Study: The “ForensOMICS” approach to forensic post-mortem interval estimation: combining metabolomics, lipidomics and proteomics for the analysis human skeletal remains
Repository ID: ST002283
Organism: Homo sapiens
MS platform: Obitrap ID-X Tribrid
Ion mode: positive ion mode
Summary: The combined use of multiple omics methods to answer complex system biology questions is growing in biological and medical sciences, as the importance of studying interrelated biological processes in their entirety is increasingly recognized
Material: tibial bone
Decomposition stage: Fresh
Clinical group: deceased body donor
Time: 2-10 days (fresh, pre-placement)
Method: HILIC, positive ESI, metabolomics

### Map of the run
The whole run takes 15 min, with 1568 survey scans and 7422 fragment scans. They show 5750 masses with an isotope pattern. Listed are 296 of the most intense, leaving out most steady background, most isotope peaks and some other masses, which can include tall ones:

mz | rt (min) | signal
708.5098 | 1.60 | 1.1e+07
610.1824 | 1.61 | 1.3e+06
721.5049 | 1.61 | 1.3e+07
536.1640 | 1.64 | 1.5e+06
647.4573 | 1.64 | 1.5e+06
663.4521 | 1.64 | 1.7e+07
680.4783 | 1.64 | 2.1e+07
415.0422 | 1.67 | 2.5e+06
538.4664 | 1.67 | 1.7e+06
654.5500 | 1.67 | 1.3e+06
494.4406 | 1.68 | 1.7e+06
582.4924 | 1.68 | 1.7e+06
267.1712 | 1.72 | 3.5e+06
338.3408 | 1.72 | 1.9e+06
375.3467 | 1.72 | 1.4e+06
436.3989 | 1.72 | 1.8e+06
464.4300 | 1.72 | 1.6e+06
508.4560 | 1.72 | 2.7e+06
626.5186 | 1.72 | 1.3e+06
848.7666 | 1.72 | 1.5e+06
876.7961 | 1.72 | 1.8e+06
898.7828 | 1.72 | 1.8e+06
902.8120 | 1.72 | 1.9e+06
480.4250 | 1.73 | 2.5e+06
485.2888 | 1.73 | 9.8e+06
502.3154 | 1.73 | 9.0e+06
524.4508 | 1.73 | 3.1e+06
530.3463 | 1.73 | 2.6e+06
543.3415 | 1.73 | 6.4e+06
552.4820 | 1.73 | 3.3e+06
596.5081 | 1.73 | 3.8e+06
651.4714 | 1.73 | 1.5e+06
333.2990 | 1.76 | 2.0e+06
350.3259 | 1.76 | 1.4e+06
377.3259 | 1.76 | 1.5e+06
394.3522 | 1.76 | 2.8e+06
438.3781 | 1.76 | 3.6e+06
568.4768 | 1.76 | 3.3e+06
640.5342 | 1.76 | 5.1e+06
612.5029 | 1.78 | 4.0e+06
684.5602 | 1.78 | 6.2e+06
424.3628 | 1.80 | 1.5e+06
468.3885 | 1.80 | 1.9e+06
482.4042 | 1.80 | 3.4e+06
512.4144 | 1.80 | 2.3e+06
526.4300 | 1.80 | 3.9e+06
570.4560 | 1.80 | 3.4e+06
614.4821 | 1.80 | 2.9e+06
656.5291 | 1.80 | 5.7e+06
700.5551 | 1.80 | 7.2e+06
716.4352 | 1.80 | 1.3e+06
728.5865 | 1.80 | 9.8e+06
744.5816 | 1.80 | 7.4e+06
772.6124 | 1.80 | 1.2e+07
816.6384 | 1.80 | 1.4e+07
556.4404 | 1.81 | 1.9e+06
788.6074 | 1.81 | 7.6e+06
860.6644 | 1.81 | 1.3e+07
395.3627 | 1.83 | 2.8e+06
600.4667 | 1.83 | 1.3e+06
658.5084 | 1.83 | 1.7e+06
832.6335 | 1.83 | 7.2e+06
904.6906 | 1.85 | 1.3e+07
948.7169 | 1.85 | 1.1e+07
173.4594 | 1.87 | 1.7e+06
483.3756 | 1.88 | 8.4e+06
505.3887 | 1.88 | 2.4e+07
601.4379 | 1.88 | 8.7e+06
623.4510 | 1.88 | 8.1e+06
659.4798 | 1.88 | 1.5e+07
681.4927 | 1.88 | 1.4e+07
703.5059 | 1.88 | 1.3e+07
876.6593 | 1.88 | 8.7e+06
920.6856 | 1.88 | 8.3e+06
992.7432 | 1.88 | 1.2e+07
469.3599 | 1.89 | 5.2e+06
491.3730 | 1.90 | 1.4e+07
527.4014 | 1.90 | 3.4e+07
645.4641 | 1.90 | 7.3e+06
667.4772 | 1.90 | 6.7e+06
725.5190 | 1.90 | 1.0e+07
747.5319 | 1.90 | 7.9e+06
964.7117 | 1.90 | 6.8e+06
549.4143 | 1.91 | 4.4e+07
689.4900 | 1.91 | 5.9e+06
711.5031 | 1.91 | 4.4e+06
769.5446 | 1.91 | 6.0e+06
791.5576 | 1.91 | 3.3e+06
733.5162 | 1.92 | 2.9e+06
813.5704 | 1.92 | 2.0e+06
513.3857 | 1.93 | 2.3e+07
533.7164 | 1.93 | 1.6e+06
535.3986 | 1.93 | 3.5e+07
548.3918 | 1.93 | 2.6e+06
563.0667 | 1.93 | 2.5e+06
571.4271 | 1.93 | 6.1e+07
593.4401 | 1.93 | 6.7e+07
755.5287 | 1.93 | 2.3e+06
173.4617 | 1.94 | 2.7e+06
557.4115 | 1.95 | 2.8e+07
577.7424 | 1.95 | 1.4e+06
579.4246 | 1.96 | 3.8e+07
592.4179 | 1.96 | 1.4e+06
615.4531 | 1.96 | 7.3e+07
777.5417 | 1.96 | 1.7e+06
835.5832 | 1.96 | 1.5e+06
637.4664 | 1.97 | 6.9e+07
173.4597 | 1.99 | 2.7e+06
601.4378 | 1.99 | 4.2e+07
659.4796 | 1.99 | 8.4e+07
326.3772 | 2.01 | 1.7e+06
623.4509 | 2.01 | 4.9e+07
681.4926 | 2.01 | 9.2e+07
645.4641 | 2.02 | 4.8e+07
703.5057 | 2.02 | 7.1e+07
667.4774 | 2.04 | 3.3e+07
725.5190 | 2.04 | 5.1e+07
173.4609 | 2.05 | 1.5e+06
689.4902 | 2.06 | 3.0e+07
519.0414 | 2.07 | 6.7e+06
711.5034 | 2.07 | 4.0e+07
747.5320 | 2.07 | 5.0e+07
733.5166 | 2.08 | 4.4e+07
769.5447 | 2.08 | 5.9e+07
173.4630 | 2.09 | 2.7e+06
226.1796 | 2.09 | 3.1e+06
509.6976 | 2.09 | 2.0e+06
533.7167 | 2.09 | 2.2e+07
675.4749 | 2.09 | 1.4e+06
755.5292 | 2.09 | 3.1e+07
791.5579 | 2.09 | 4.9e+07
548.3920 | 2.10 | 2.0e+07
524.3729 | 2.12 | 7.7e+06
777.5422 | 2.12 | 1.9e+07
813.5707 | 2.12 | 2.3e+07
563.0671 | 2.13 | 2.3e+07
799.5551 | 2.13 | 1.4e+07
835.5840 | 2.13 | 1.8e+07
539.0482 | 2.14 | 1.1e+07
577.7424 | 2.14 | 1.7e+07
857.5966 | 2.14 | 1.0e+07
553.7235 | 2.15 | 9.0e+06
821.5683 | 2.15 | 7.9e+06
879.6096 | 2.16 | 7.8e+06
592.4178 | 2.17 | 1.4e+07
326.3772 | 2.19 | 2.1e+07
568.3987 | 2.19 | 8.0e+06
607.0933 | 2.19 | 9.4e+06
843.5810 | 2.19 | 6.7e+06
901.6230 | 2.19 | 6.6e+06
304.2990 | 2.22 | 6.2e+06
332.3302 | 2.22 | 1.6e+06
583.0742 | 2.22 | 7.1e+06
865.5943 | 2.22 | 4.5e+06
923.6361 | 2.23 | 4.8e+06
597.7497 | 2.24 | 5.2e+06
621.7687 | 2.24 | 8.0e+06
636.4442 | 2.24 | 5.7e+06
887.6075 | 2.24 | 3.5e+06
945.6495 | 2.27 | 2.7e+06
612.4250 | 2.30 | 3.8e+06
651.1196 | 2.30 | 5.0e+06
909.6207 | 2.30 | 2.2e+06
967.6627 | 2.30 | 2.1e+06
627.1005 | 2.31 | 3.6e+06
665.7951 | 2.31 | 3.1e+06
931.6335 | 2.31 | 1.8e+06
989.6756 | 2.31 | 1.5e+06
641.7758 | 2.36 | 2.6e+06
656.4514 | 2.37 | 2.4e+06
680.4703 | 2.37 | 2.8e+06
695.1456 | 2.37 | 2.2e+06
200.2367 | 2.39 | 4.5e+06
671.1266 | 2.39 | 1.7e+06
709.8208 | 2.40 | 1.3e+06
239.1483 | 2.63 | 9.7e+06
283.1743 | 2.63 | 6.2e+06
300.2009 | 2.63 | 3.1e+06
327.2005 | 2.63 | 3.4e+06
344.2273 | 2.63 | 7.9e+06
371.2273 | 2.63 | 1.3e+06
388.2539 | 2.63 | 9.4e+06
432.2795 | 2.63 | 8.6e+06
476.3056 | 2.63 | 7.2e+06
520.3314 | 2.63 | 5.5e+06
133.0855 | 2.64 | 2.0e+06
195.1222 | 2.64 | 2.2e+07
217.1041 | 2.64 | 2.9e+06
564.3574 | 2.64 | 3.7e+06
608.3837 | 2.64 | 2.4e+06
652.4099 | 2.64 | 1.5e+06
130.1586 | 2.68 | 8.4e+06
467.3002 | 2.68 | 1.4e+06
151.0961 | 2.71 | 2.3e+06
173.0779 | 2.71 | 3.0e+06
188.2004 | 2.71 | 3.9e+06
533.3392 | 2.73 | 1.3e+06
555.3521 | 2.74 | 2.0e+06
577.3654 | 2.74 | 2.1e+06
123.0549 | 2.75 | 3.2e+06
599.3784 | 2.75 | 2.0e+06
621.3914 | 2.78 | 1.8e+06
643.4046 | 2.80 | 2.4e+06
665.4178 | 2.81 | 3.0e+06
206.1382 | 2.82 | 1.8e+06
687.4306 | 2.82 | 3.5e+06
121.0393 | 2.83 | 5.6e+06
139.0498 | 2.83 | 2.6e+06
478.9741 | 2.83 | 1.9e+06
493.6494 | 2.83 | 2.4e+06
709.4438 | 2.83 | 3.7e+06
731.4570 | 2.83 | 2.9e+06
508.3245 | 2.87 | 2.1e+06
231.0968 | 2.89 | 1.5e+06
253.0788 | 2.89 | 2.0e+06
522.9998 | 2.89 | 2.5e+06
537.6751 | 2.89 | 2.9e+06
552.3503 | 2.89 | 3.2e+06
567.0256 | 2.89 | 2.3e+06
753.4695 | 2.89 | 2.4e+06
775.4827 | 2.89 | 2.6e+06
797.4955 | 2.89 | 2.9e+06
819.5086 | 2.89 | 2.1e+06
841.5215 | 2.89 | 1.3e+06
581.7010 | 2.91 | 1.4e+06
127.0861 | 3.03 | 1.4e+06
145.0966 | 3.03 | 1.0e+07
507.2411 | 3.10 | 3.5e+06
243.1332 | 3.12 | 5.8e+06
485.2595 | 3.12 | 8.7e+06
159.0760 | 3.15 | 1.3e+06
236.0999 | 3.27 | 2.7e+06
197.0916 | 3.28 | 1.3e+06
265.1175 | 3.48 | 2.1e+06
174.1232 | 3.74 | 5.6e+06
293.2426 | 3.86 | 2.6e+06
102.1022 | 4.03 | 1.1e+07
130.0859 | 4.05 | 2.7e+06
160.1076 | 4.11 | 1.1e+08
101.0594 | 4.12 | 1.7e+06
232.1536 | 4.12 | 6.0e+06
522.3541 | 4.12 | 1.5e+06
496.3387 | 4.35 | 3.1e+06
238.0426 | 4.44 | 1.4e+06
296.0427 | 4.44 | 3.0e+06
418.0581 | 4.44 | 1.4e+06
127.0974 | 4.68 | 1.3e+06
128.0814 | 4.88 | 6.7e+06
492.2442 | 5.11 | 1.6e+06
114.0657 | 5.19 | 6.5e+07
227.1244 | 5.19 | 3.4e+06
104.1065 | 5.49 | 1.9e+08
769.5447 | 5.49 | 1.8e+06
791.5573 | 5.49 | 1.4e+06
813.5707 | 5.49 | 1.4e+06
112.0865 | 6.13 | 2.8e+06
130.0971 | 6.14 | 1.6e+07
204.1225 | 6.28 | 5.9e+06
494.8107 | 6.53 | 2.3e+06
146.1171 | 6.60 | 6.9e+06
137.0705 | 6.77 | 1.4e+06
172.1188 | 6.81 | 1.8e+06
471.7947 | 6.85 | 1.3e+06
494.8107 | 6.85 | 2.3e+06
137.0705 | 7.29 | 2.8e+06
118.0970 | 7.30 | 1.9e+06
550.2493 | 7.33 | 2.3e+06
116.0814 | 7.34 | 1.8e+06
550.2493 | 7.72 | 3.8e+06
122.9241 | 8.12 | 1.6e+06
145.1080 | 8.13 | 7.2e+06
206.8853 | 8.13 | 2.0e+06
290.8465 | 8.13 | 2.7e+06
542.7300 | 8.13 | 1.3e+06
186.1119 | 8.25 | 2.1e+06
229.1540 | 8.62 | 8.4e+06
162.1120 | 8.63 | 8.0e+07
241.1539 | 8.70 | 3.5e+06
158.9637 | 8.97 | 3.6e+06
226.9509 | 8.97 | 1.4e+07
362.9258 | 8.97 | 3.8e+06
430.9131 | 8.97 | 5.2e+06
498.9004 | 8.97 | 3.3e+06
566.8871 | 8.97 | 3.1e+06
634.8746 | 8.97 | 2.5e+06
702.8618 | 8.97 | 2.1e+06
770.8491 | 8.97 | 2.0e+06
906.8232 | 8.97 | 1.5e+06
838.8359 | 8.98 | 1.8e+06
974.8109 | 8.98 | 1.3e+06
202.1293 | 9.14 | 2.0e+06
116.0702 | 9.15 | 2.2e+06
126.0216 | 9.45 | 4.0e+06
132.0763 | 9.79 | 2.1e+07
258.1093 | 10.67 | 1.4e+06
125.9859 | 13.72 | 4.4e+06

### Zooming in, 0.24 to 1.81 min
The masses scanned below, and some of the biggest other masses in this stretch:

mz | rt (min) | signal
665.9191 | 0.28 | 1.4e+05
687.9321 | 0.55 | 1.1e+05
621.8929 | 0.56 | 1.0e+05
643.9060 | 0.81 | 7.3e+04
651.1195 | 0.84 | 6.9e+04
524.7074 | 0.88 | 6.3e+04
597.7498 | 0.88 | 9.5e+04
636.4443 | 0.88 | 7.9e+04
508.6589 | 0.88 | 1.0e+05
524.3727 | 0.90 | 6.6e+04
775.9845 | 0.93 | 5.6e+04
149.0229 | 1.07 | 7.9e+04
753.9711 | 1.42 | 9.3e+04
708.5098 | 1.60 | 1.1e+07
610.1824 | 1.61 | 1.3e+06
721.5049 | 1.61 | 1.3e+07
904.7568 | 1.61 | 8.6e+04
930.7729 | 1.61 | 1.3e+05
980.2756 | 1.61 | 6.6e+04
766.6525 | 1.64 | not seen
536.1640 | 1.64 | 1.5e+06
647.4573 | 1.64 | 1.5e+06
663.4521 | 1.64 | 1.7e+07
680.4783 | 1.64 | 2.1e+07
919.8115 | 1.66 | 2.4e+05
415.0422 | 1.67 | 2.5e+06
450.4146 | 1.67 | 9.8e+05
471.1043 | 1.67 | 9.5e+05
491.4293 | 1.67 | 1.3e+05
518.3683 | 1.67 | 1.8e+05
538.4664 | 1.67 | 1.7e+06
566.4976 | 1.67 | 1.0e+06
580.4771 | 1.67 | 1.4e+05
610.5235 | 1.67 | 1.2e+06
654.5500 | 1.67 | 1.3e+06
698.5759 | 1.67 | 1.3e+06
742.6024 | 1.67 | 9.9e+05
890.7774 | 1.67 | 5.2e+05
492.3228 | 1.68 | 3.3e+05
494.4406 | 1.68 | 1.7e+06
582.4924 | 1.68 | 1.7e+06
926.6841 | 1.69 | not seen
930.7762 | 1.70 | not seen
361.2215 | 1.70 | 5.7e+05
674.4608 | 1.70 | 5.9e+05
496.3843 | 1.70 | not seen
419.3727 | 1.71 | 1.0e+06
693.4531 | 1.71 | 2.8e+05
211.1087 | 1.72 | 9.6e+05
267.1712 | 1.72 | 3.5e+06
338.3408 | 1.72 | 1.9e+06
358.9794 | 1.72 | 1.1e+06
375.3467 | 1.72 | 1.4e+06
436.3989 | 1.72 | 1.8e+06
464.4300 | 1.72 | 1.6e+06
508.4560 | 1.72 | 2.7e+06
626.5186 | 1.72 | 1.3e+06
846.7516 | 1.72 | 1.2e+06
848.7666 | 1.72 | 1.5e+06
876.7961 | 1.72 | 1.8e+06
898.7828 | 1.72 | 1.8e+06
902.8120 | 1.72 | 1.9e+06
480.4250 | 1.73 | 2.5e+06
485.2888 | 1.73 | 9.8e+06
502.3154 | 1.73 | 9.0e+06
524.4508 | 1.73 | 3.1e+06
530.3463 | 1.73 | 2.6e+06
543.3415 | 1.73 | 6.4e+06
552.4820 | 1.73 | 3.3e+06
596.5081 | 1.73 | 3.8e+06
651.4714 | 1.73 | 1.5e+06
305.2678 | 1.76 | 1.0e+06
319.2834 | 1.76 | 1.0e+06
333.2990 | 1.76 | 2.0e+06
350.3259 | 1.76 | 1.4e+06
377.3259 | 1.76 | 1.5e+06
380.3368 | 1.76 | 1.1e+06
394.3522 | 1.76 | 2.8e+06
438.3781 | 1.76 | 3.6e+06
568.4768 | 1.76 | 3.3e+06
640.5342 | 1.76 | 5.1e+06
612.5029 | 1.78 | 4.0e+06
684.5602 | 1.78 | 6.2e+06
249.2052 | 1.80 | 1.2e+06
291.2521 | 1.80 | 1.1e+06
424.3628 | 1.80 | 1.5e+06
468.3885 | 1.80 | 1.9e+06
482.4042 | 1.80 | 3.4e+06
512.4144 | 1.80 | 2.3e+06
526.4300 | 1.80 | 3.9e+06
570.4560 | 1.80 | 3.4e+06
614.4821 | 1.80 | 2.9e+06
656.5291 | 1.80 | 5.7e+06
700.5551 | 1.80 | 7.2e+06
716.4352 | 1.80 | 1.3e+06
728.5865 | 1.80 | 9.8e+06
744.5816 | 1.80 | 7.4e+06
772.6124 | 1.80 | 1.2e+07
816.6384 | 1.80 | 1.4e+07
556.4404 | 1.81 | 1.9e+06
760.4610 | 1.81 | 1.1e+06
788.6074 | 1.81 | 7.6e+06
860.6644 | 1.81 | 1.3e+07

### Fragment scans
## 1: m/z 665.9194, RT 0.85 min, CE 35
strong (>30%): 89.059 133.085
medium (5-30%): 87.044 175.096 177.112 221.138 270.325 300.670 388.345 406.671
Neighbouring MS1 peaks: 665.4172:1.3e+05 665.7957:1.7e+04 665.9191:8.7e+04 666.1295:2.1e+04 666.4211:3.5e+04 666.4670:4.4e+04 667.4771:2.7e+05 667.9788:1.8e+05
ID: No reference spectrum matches. No formula scored well. The spectrum may be mixed.

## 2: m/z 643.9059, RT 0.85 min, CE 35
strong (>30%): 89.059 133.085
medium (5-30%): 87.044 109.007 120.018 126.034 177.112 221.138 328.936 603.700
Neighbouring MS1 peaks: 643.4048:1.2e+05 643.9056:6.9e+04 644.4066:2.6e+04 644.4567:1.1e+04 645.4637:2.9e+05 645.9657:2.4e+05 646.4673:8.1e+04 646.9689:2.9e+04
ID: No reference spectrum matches. No formula scored well. The spectrum may be mixed.

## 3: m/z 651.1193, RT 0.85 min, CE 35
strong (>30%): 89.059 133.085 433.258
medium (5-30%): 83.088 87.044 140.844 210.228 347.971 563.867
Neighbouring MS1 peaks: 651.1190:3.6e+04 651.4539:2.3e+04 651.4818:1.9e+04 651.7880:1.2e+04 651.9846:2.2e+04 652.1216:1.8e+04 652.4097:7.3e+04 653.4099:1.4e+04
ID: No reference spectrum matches. No formula scored well. The spectrum may be mixed.

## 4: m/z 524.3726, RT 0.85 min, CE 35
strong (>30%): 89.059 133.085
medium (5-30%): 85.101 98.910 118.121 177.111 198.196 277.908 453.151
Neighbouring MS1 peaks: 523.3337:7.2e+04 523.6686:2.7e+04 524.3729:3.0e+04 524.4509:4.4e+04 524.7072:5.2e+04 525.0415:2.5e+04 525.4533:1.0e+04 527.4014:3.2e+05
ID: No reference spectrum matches. No formula scored well. The spectrum may be mixed.

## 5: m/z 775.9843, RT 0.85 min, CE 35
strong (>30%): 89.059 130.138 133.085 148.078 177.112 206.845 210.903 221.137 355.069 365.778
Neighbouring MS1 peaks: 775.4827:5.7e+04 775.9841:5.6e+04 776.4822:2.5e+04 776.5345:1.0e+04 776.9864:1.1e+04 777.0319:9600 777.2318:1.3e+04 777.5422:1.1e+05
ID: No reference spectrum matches. No formula scored well. The spectrum may be mixed.

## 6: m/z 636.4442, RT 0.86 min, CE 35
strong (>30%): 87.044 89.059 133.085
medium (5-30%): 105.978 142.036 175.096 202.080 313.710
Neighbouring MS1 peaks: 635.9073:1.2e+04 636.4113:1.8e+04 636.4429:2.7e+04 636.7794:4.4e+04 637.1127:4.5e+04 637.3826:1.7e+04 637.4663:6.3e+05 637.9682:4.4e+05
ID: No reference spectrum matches. No formula scored well. The spectrum may be mixed.

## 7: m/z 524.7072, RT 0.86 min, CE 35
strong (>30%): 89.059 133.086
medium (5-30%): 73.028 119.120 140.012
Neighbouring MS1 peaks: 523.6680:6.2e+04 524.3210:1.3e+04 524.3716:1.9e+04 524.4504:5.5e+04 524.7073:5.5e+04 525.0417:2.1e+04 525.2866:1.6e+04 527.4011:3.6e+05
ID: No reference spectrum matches. No formula scored well. The spectrum may be mixed.

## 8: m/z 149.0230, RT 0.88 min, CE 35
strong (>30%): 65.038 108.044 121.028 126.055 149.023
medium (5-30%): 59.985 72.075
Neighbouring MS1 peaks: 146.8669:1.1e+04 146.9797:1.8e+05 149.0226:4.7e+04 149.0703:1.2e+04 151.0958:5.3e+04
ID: The ion is C8H5O3+.

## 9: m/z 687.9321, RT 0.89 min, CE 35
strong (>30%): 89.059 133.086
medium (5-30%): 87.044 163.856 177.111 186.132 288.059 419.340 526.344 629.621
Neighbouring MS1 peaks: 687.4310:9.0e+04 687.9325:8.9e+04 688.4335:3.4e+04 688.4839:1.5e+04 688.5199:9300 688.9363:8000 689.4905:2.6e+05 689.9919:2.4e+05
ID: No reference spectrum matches. No formula scored well. The spectrum may be mixed.

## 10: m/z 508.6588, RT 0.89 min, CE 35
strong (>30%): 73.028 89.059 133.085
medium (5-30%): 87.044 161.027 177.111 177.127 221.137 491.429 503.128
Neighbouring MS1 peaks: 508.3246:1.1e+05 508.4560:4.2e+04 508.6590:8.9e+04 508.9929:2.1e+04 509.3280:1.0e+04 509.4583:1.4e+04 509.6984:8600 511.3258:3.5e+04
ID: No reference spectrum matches. No formula scored well. The spectrum may be mixed.

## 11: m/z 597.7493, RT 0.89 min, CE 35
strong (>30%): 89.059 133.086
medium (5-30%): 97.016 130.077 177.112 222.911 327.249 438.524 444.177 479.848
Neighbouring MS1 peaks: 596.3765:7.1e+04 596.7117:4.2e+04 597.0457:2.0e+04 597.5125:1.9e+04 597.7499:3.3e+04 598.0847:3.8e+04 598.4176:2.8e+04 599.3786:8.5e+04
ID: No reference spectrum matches. No formula scored well. The spectrum may be mixed.

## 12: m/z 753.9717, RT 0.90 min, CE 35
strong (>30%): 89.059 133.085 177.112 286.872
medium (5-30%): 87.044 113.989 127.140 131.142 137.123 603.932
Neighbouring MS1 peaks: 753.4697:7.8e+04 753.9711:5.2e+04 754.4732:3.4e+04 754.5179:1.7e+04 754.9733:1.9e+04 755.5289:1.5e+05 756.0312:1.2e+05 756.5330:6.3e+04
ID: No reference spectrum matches. No formula scored well. The spectrum may be mixed.

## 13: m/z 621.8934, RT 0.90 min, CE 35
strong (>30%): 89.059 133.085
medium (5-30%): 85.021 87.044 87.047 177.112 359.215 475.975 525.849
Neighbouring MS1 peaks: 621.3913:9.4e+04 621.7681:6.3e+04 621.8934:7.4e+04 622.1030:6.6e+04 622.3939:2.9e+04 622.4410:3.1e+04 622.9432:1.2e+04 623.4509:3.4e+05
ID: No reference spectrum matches. No formula scored well. The spectrum may be mixed.

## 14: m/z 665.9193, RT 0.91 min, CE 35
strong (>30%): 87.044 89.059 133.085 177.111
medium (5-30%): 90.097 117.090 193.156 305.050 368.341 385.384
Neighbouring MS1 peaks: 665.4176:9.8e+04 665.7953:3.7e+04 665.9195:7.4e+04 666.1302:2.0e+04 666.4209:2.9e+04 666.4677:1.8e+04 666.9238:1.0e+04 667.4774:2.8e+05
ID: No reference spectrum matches. No formula scored well. The spectrum may be mixed.

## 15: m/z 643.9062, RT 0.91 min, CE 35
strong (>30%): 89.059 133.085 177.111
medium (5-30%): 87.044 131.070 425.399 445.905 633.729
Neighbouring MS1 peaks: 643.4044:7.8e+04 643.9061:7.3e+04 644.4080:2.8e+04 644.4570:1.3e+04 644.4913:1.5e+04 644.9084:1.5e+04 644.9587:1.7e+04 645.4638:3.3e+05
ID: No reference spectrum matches. No formula scored well. The spectrum may be mixed.

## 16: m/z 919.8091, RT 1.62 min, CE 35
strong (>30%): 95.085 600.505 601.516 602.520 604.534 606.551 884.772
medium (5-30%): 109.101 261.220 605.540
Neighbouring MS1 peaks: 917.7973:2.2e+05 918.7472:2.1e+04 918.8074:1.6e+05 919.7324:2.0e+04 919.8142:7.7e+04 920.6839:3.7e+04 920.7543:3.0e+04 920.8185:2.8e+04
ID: Ion formula probably C57H108NO7+. What was isolated is the M+1 isotope of that ion.

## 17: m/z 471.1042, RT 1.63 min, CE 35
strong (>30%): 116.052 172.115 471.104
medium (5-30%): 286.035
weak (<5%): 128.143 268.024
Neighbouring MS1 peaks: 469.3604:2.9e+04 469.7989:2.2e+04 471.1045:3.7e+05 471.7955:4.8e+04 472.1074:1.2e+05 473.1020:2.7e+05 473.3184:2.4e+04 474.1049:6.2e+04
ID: Probably not a sample metabolite as such: aluminium adduct ion, AlC17H25O12Na+.

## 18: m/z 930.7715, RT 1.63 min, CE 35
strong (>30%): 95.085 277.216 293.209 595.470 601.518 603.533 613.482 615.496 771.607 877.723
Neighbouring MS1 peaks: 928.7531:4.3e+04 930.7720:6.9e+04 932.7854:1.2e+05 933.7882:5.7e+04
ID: Ion formula probably C57H104NO8+. A better scan would help confirm this.
Annotated peaks:
877.723 C57H97O6+ (2 H2O + NH3 lost)
615.496 C39H67O5+
613.482 C39H65O5+
603.533 C39H71O4+
601.518 C39H69O4+
293.209 C18H29O3+
277.216 C18H29O2+
95.085 C7H11+

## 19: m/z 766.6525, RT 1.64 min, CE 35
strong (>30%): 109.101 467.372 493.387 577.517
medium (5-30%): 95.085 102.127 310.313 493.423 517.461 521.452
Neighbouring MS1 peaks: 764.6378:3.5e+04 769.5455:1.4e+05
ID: Ion formula probably C46H88NO7+.
Annotated peaks:
577.517 C37H69O4+
521.452 C33H61O4+
517.461 C34H61O3+
493.423 C31H57O4+
493.387 C30H53O5+
467.372 C28H51O5+
109.101 C8H13+
95.085 C7H11+

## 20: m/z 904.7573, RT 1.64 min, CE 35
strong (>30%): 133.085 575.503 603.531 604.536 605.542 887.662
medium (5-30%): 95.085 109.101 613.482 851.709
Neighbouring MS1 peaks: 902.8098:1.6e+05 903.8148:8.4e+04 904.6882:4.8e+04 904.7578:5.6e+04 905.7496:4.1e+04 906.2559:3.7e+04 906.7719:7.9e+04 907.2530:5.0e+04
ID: Ion formula probably C55H102NO8+. A better scan would help confirm this.

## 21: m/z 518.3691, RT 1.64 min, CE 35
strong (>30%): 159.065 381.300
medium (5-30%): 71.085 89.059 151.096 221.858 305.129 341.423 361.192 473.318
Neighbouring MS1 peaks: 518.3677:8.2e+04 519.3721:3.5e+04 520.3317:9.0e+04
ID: The ion is C27H52NO8+. A better scan would help confirm this.

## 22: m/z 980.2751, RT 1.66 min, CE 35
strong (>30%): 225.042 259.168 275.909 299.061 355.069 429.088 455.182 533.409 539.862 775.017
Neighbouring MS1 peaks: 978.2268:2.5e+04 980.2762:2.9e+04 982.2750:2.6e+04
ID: Reads as siloxane background ion. A better scan would help confirm this.

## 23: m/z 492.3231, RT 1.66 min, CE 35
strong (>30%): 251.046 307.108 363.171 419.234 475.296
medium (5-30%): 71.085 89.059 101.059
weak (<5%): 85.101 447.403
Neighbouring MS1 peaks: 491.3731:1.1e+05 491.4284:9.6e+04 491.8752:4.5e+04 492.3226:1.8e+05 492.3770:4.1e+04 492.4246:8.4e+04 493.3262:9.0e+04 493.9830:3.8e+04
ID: [M+NH4]+ of C28H43O4P; best candidate, uncertain: bis(2,4-ditert-butylphenyl) hydrogen phosphate, CC(C)(C)c1ccc(OP(=O)(O)Oc2ccc(C(C)(C)C)cc2C(C)(C)C)c(C(C)(C)C)c1. Class: Organic phosphoric acids and derivatives.
Candidates for C28H43O4P [M+NH4]+, with the chance of each:
bis(2,4-ditert-butylphenyl) hydrogen phosphate, CC(C)(C)c1ccc(OP(=O)(O)Oc2ccc(C(C)(C)C)cc2C(C)(C)C)c(C(C)(C)C)c1, p=62%
bis(2,6-ditert-butylphenyl) hydrogen phosphate, CC(C)(C)c1cccc(C(C)(C)C)c1OP(=O)(O)Oc1c(C(C)(C)C)cccc1C(C)(C)C, p=4%
bis(3,5-ditert-butylphenyl) hydrogen phosphate, CC(C)(C)c1cc(OP(=O)(O)Oc2cc(C(C)(C)C)cc(C(C)(C)C)c2)cc(C(C)(C)C)c1, p=3%
none of these, p=31%
Annotated peaks:
475.296 C28H44O4P+ (NH3 lost)
419.234 C24H36O4P+ (C4H11N lost)
363.171 C20H28O4P+
307.108 C16H20O4P+
251.046 C12H12O4P+
85.101 C6H13+
71.085 C5H11+

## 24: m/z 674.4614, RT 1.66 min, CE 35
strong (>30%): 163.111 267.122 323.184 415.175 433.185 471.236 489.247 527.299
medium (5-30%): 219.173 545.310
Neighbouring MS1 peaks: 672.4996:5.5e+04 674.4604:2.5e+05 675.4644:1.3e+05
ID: [M+NH4]+ of C39H60O8; best candidate, uncertain: CC(C)(C)c1cc(CCC(=O)OCC(CO)(CO)COC(=O)CCc2cc(C(C)(C)C)c(O)c(C(C)(C)C)c2)cc(C(C)(C)C)c1O.
Candidates for C39H60O8 [M+NH4]+, with the chance of each:
CC(C)(C)c1cc(CCC(=O)OCC(CO)(CO)COC(=O)CCc2cc(C(C)(C)C)c(O)c(C(C)(C)C)c2)cc(C(C)(C)C)c1O, p=58%
none of these, p=42%
Annotated peaks:
545.310 C31H45O8+
489.247 C27H37O8+
433.185 C23H29O8+
323.184 C18H27O5+
267.122 C14H19O5+
219.173 C15H23O+
163.111 C11H15O+

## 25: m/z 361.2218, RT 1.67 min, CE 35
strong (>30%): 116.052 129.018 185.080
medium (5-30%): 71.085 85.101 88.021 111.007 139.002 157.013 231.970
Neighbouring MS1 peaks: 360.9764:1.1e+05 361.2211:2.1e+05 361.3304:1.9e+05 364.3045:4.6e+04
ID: [M+H]+ of C18H32O7; a weak lead is Tributyl citrate, CCCCOC(=O)CC(O)(CC(=O)OCCCC)C(=O)OCCCC or something close to it. Class: Carboxylic acids and derivatives. The spectrum may be mixed.
Candidates for C18H32O7 [M+H]+, with the chance of each:
Tributyl citrate, CCCCOC(=O)CC(O)(CC(=O)OCCCC)C(=O)OCCCC, p=45%
tris(2-methylpropyl) 2-hydroxypropane-1,2,3-tricarboxylate, CC(C)COC(=O)CC(O)(CC(=O)OCC(C)C)C(=O)OCC(C)C, p=10%
CCCCCCCCOC(=O)CC(O)(CC(=O)OCCCC)C(=O)O, p=8%
2-(2-dodecoxy-2-oxoethyl)-2-hydroxybutanedioic acid, CCCCCCCCCCCCOC(=O)CC(O)(CC(=O)O)C(=O)O, p=7%
none of these, p=30%
Annotated peaks:
185.080 C9H13O4+
157.013 C6H5O5+
129.018 C5H5O4+
111.007 C5H3O3+
85.101 C6H13+
71.085 C5H11+

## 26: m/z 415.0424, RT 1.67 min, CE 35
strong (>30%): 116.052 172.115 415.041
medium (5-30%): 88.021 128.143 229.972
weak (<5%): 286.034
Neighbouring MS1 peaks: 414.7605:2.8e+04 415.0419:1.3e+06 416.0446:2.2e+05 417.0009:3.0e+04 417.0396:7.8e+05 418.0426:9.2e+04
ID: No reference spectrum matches. Candidate ion formulas, none certain: C15H20BrN4O3S+ 0.08.

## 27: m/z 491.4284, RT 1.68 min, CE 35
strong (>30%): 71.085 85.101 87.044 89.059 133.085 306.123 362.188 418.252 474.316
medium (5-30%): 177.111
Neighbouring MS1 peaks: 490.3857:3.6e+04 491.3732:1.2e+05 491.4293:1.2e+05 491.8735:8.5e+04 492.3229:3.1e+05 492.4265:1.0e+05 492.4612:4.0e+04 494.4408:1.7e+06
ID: [M+H]+ of C28H58O6; a weak lead is 2-[2-[2-[2-(2-octadecoxyethoxy)ethoxy]ethoxy]ethoxy]ethanol, CCCCCCCCCCCCCCCCCCOCCOCCOCCOCCOCCO or something close to it. The spectrum may be mixed.

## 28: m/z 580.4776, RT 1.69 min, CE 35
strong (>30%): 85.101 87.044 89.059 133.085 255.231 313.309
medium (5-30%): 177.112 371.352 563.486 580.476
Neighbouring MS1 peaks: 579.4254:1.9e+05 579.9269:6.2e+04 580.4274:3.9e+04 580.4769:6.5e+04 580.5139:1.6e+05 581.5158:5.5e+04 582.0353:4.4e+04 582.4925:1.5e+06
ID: Ion formula probably C31H66NO8+. The spectrum may be mixed.
Candidates for C31H62O8 [M+NH4]+, with the chance of each:
CCCCCCCCCCCCCCCCOCCOCCOCCOCCOCCOCCOCC1CO1 (in silico), p=8%
CCCCCCCCCCCCCCCCOCCOCCOCC1COCCOCCOCCOCCO1 (in silico), p=7%
none of these, p=85%
Annotated peaks:
580.476 C31H66NO8+ (precursor)
313.309 C20H41O2+
255.231 C16H31O2+
87.044 C4H7O2+
85.101 C6H13+

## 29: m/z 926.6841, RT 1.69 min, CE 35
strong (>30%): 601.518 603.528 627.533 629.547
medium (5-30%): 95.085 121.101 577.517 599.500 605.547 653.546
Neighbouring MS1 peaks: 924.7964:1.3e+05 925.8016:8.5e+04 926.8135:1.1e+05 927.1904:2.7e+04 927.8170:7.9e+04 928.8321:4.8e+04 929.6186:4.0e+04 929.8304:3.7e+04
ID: Ion formula probably C52H97NO10P+. A better scan would help confirm this.
Annotated peaks:
629.547 C41H73O4+
627.533 C41H71O4+
605.547 C39H73O4+
601.518 C39H69O4+
599.500 C39H67O4+
577.517 C37H69O4+
121.101 C9H13+
95.085 C7H11+

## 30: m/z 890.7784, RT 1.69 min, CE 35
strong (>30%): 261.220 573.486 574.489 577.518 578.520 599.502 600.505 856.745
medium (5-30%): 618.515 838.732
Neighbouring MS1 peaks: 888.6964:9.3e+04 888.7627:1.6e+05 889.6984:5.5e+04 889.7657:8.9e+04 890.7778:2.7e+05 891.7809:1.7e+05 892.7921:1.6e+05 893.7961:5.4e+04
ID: The ion is C55H104NO7+.

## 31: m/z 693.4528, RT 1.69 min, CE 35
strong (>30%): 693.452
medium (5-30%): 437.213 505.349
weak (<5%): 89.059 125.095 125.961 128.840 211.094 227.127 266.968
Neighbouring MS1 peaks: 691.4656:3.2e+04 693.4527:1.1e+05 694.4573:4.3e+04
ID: Ion formula probably C37H66NaO10+.
Annotated peaks:
693.452 C37H66NaO10+ (precursor)
437.213 C21H34NaO8+
227.127 C12H19O4+
211.094 C9H16NaO4+
125.095 C8H13O+

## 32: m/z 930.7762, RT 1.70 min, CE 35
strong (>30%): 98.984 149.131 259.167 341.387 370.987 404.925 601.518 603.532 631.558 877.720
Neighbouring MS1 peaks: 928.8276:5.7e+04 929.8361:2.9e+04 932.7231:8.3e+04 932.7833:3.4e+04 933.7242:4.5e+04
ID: The ion is C57H104NO8+. A better scan would help confirm this. Much of the strong signal is not assigned to this ion.

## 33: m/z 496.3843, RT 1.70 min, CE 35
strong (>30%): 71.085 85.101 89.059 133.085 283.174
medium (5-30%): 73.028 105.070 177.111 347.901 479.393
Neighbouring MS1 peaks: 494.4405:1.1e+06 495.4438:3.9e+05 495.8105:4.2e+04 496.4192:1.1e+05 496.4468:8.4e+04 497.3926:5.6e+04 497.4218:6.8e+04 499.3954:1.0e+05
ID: Ion C25H54NO8+, likely [M+NH4]+ of C25H50O8; structure open.
Candidates for C25H50O8 [M+NH4]+, with the chance of each:
CCCCCCCCCCCCC(=O)OCCOCCOCCOCCOCCOCCO (in silico), p=16%
CCCCCCCCCCCCOCCOCCOCCOCCOCCOCCC(=O)O, p=7%
none of these, p=77%
Annotated peaks:
283.174 C12H27O7+
177.111 C8H17O4+
133.085 C6H13O3+
105.070 C8H9+
89.059 C4H9O2+
85.101 C6H13+
73.028 C3H5O2+
71.085 C5H11+

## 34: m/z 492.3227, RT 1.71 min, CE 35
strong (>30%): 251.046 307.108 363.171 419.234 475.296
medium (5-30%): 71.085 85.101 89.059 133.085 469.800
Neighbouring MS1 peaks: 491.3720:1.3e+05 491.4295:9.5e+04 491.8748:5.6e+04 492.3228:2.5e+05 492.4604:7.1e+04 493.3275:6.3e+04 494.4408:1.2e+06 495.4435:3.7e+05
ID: [M+NH4]+ of C28H43O4P; best candidate, uncertain: bis(2,4-ditert-butylphenyl) hydrogen phosphate, CC(C)(C)c1ccc(OP(=O)(O)Oc2ccc(C(C)(C)C)cc2C(C)(C)C)c(C(C)(C)C)c1. Class: Organic phosphoric acids and derivatives.
Candidates for C28H43O4P [M+NH4]+, with the chance of each:
bis(2,4-ditert-butylphenyl) hydrogen phosphate, CC(C)(C)c1ccc(OP(=O)(O)Oc2ccc(C(C)(C)C)cc2C(C)(C)C)c(C(C)(C)C)c1, p=61%
bis(2,6-ditert-butylphenyl) hydrogen phosphate, CC(C)(C)c1cccc(C(C)(C)C)c1OP(=O)(O)Oc1c(C(C)(C)C)cccc1C(C)(C)C, p=4%
bis(3,5-ditert-butylphenyl) hydrogen phosphate, CC(C)(C)c1cc(OP(=O)(O)Oc2cc(C(C)(C)C)cc(C(C)(C)C)c2)cc(C(C)(C)C)c1, p=3%
none of these, p=32%
Annotated peaks:
475.296 C28H44O4P+ (NH3 lost)
363.171 C20H28O4P+
307.108 C16H20O4P+
251.046 C12H12O4P+
85.101 C6H13+
71.085 C5H11+

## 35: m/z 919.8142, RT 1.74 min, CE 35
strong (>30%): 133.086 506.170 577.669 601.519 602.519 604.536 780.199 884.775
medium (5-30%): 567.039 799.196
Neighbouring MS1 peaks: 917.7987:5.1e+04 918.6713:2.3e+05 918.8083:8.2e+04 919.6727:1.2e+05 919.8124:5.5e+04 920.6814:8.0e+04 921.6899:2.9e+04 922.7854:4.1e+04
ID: Ion formula probably C57H108NO7+. What was isolated is the M+1 isotope of that ion. The spectrum may be mixed.

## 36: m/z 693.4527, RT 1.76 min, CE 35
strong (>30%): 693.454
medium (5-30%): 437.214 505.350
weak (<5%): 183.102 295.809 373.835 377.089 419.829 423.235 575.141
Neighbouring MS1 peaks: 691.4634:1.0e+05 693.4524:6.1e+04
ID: The ion is C37H66NaO10+. A better scan would help confirm this.

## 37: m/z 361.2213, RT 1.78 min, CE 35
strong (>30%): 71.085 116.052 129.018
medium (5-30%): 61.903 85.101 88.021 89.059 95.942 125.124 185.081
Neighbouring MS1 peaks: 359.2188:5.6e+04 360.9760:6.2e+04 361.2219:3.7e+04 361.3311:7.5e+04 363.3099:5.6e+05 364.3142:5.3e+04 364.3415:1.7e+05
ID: [M+H]+ of C18H32O7; a weak lead is Tributyl citrate, CCCCOC(=O)CC(O)(CC(=O)OCCCC)C(=O)OCCCC or something close to it. Class: Carboxylic acids and derivatives. The spectrum may be mixed.
Candidates for C18H32O7 [M+H]+, with the chance of each:
Tributyl citrate, CCCCOC(=O)CC(O)(CC(=O)OCCCC)C(=O)OCCCC, p=44%
tris(2-methylpropyl) 2-hydroxypropane-1,2,3-tricarboxylate, CC(C)COC(=O)CC(O)(CC(=O)OCC(C)C)C(=O)OCC(C)C, p=10%
CCCCCCCCOC(=O)CC(O)(CC(=O)OCCCC)C(=O)O, p=8%
2-(2-dodecoxy-2-oxoethyl)-2-hydroxybutanedioic acid, CCCCCCCCCCCCOC(=O)CC(O)(CC(=O)O)C(=O)O, p=7%
none of these, p=31%
Annotated peaks:
185.081 C9H13O4+
129.018 C5H5O4+
89.059 C4H9O2+
85.101 C6H13+
71.085 C5H11+

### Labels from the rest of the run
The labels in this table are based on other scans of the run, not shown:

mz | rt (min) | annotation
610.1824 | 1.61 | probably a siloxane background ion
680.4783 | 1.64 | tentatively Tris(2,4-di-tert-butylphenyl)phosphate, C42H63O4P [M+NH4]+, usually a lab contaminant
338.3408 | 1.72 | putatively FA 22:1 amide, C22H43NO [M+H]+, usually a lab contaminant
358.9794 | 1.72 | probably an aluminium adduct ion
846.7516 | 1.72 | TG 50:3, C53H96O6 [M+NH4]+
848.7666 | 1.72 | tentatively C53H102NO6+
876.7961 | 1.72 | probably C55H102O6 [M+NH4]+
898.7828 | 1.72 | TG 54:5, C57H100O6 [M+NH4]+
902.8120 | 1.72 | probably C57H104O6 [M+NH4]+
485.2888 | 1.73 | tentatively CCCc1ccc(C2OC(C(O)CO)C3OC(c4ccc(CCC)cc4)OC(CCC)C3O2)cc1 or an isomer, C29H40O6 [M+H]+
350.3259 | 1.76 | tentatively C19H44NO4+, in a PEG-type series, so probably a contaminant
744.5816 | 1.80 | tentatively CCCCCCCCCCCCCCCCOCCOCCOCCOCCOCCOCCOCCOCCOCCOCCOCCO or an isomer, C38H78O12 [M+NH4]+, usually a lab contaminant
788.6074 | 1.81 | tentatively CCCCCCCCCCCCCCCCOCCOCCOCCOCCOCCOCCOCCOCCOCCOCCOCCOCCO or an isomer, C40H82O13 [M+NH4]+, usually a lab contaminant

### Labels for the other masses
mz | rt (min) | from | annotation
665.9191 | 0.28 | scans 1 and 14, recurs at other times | unassigned (perhaps background, or a peak's tail)
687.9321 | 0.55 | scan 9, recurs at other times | unassigned (perhaps background, or a peak's tail)
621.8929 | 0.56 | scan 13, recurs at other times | unassigned (perhaps background, or a peak's tail)
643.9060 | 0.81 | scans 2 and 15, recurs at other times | unassigned (perhaps background, or a peak's tail)
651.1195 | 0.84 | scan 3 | unassigned
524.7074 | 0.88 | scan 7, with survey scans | probably an isotope peak of 524.3727
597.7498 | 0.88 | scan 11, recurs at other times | unassigned (perhaps background, or a peak's tail)
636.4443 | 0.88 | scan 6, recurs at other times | unassigned (perhaps background, or a peak's tail)
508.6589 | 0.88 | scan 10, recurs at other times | unassigned (perhaps background, or a peak's tail)
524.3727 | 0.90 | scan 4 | unassigned
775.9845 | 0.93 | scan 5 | unassigned
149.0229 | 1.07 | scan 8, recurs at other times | probably C8H5O3+ (perhaps background, or a peak's tail)
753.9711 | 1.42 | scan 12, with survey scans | probably an isotope peak of 753.4694
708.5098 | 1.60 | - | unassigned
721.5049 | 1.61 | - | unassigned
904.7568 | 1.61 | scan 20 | tentatively C55H102NO8+
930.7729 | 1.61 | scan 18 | tentatively C57H104NO8+
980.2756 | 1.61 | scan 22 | probably a siloxane background ion
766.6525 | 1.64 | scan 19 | tentatively C46H88NO7+ (not in the survey scan, so doubtful)
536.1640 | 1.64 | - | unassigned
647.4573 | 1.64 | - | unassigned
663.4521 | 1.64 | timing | probably [M+H]+ of the molecule that gives 680.4783 (tentatively Tris(2,4-di-tert-butylphenyl)phosphate), usually a lab contaminant
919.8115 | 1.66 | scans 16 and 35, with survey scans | probably an isotope peak of 918.8069
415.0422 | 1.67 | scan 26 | unassigned
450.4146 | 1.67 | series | probably a PEG-type polymer or detergent, in a series with steps of C2H4O
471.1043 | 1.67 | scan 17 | probably an aluminium adduct ion
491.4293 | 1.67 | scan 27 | tentatively 2-[2-[2-[2-(2-octadecoxyethoxy)ethoxy]ethoxy]ethoxy]ethanol or an isomer, C28H58O6 [M+H]+ (the spectrum may be mixed), usually a lab contaminant
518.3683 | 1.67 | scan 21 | probably C27H52NO8+
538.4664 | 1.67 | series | probably a PEG-type polymer or detergent, in a series with steps of C2H4O
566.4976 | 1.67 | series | probably a PEG-type polymer or detergent, in a series with steps of C2H4O
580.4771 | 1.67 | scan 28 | tentatively C31H66NO8+ (the spectrum may be mixed)
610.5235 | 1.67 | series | probably a PEG-type polymer or detergent, in a series with steps of C2H4O
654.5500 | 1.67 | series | probably a PEG-type polymer or detergent, in a series with steps of C2H4O
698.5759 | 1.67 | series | probably a PEG-type polymer or detergent, in a series with steps of C2H4O
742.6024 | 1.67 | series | probably a PEG-type polymer or detergent, in a series with steps of C2H4O
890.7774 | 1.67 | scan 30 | probably C55H104NO7+
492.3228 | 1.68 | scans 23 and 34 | tentatively bis(2,4-ditert-butylphenyl) hydrogen phosphate, C28H43O4P [M+NH4]+, usually a lab contaminant
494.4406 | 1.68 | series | probably a PEG-type polymer or detergent, in a series with steps of C2H4O
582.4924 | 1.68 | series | probably a PEG-type polymer or detergent, in a series with steps of C2H4O
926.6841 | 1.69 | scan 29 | tentatively C52H97NO10P+ (not in the survey scan, so doubtful)
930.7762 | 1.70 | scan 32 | probably C57H104NO8+ (the spectrum may be mixed) (not in the survey scan, so doubtful)
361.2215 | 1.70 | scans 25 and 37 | tentatively Tributyl citrate or an isomer, C18H32O7 [M+H]+ (the spectrum may be mixed), usually a lab contaminant
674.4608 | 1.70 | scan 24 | tentatively CC(C)(C)c1cc(CCC(=O)OCC(CO)(CO)COC(=O)CCc2cc(C(C)(C)C)c(O)c(C(C)(C)C)c2)cc(C(C)(C)C)c1O, C39H60O8 [M+NH4]+, usually a lab contaminant
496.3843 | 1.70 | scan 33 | probably C25H50O8 [M+NH4]+ (not in the survey scan, so doubtful)
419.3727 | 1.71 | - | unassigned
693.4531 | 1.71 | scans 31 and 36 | tentatively C37H66NaO10+
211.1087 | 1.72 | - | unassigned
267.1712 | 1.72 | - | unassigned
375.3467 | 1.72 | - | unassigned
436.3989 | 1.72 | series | probably a PEG-type polymer or detergent, in a series with steps of C2H4O
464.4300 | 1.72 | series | probably a PEG-type polymer or detergent, in a series with steps of C2H4O
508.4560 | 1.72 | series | probably a PEG-type polymer or detergent, in a series with steps of C2H4O
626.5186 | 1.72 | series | probably a PEG-type polymer or detergent, in a series with steps of C2H4O
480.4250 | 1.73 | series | probably a PEG-type polymer or detergent, in a series with steps of C2H4O
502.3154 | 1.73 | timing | probably [M+NH4]+ of the molecule that gives 485.2888 (C29H40O6)
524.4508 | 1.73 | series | probably a PEG-type polymer or detergent, in a series with steps of C2H4O
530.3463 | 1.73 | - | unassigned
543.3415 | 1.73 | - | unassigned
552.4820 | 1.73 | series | probably a PEG-type polymer or detergent, in a series with steps of C2H4O
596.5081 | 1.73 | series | probably a PEG-type polymer or detergent, in a series with steps of C2H4O
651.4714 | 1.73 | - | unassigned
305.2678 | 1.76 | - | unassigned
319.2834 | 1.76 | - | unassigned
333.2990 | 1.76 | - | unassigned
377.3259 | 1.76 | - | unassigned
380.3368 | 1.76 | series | probably a PEG-type polymer or detergent, in a series with steps of C2H4O
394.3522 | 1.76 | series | probably a PEG-type polymer or detergent, in a series with steps of C2H4O
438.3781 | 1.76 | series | probably a PEG-type polymer or detergent, in a series with steps of C2H4O
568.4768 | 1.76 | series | probably a PEG-type polymer or detergent, in a series with steps of C2H4O
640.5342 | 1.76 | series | probably a PEG-type polymer or detergent, in a series with steps of C2H4O
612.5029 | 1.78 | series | probably a PEG-type polymer or detergent, in a series with steps of C2H4O
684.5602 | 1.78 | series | probably a PEG-type polymer or detergent, in a series with steps of C2H4O
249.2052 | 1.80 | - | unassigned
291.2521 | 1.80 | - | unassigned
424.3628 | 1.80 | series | probably a PEG-type polymer or detergent, in a series with steps of C2H4O
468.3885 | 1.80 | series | probably a PEG-type polymer or detergent, in a series with steps of C2H4O
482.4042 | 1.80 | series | probably a PEG-type polymer or detergent, in a series with steps of C2H4O
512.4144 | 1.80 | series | probably a PEG-type polymer or detergent, in a series with steps of C2H4O
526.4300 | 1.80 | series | probably a PEG-type polymer or detergent, in a series with steps of C2H4O
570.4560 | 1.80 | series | probably a PEG-type polymer or detergent, in a series with steps of C2H4O
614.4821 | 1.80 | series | probably a PEG-type polymer or detergent, in a series with steps of C2H4O
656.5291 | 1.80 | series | probably a PEG-type polymer or detergent, in a series with steps of C2H4O
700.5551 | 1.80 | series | probably a PEG-type polymer or detergent, in a series with steps of C2H4O
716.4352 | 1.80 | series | probably a PEG-type polymer or detergent, in a series with steps of C2H4O
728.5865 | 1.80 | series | probably a PEG-type polymer or detergent, in a series with steps of C2H4O
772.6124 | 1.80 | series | probably a PEG-type polymer or detergent, in a series with steps of C2H4O
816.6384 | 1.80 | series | probably a PEG-type polymer or detergent, in a series with steps of C2H4O
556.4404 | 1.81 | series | probably a PEG-type polymer or detergent, in a series with steps of C2H4O
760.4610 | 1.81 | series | probably a PEG-type polymer or detergent, in a series with steps of C2H4O
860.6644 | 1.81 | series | probably a PEG-type polymer or detergent, in a series with steps of C2H4O

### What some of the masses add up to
- At 1.64 min, 2 masses probably come from one molecule, tentatively Tris(2,4-di-tert-butylphenyl)phosphate (C42H63O4P), usually a lab contaminant: 680.4783 [M+NH4]+ and 663.4521 [M+H]+.
- At 1.73 min, 2 masses probably come from one molecule, tentatively CCCc1ccc(C2OC(C(O)CO)C3OC(c4ccc(CCC)cc4)OC(CCC)C3O2)cc1 or an isomer (C29H40O6): 485.2888 [M+H]+ and 502.3154 [M+NH4]+.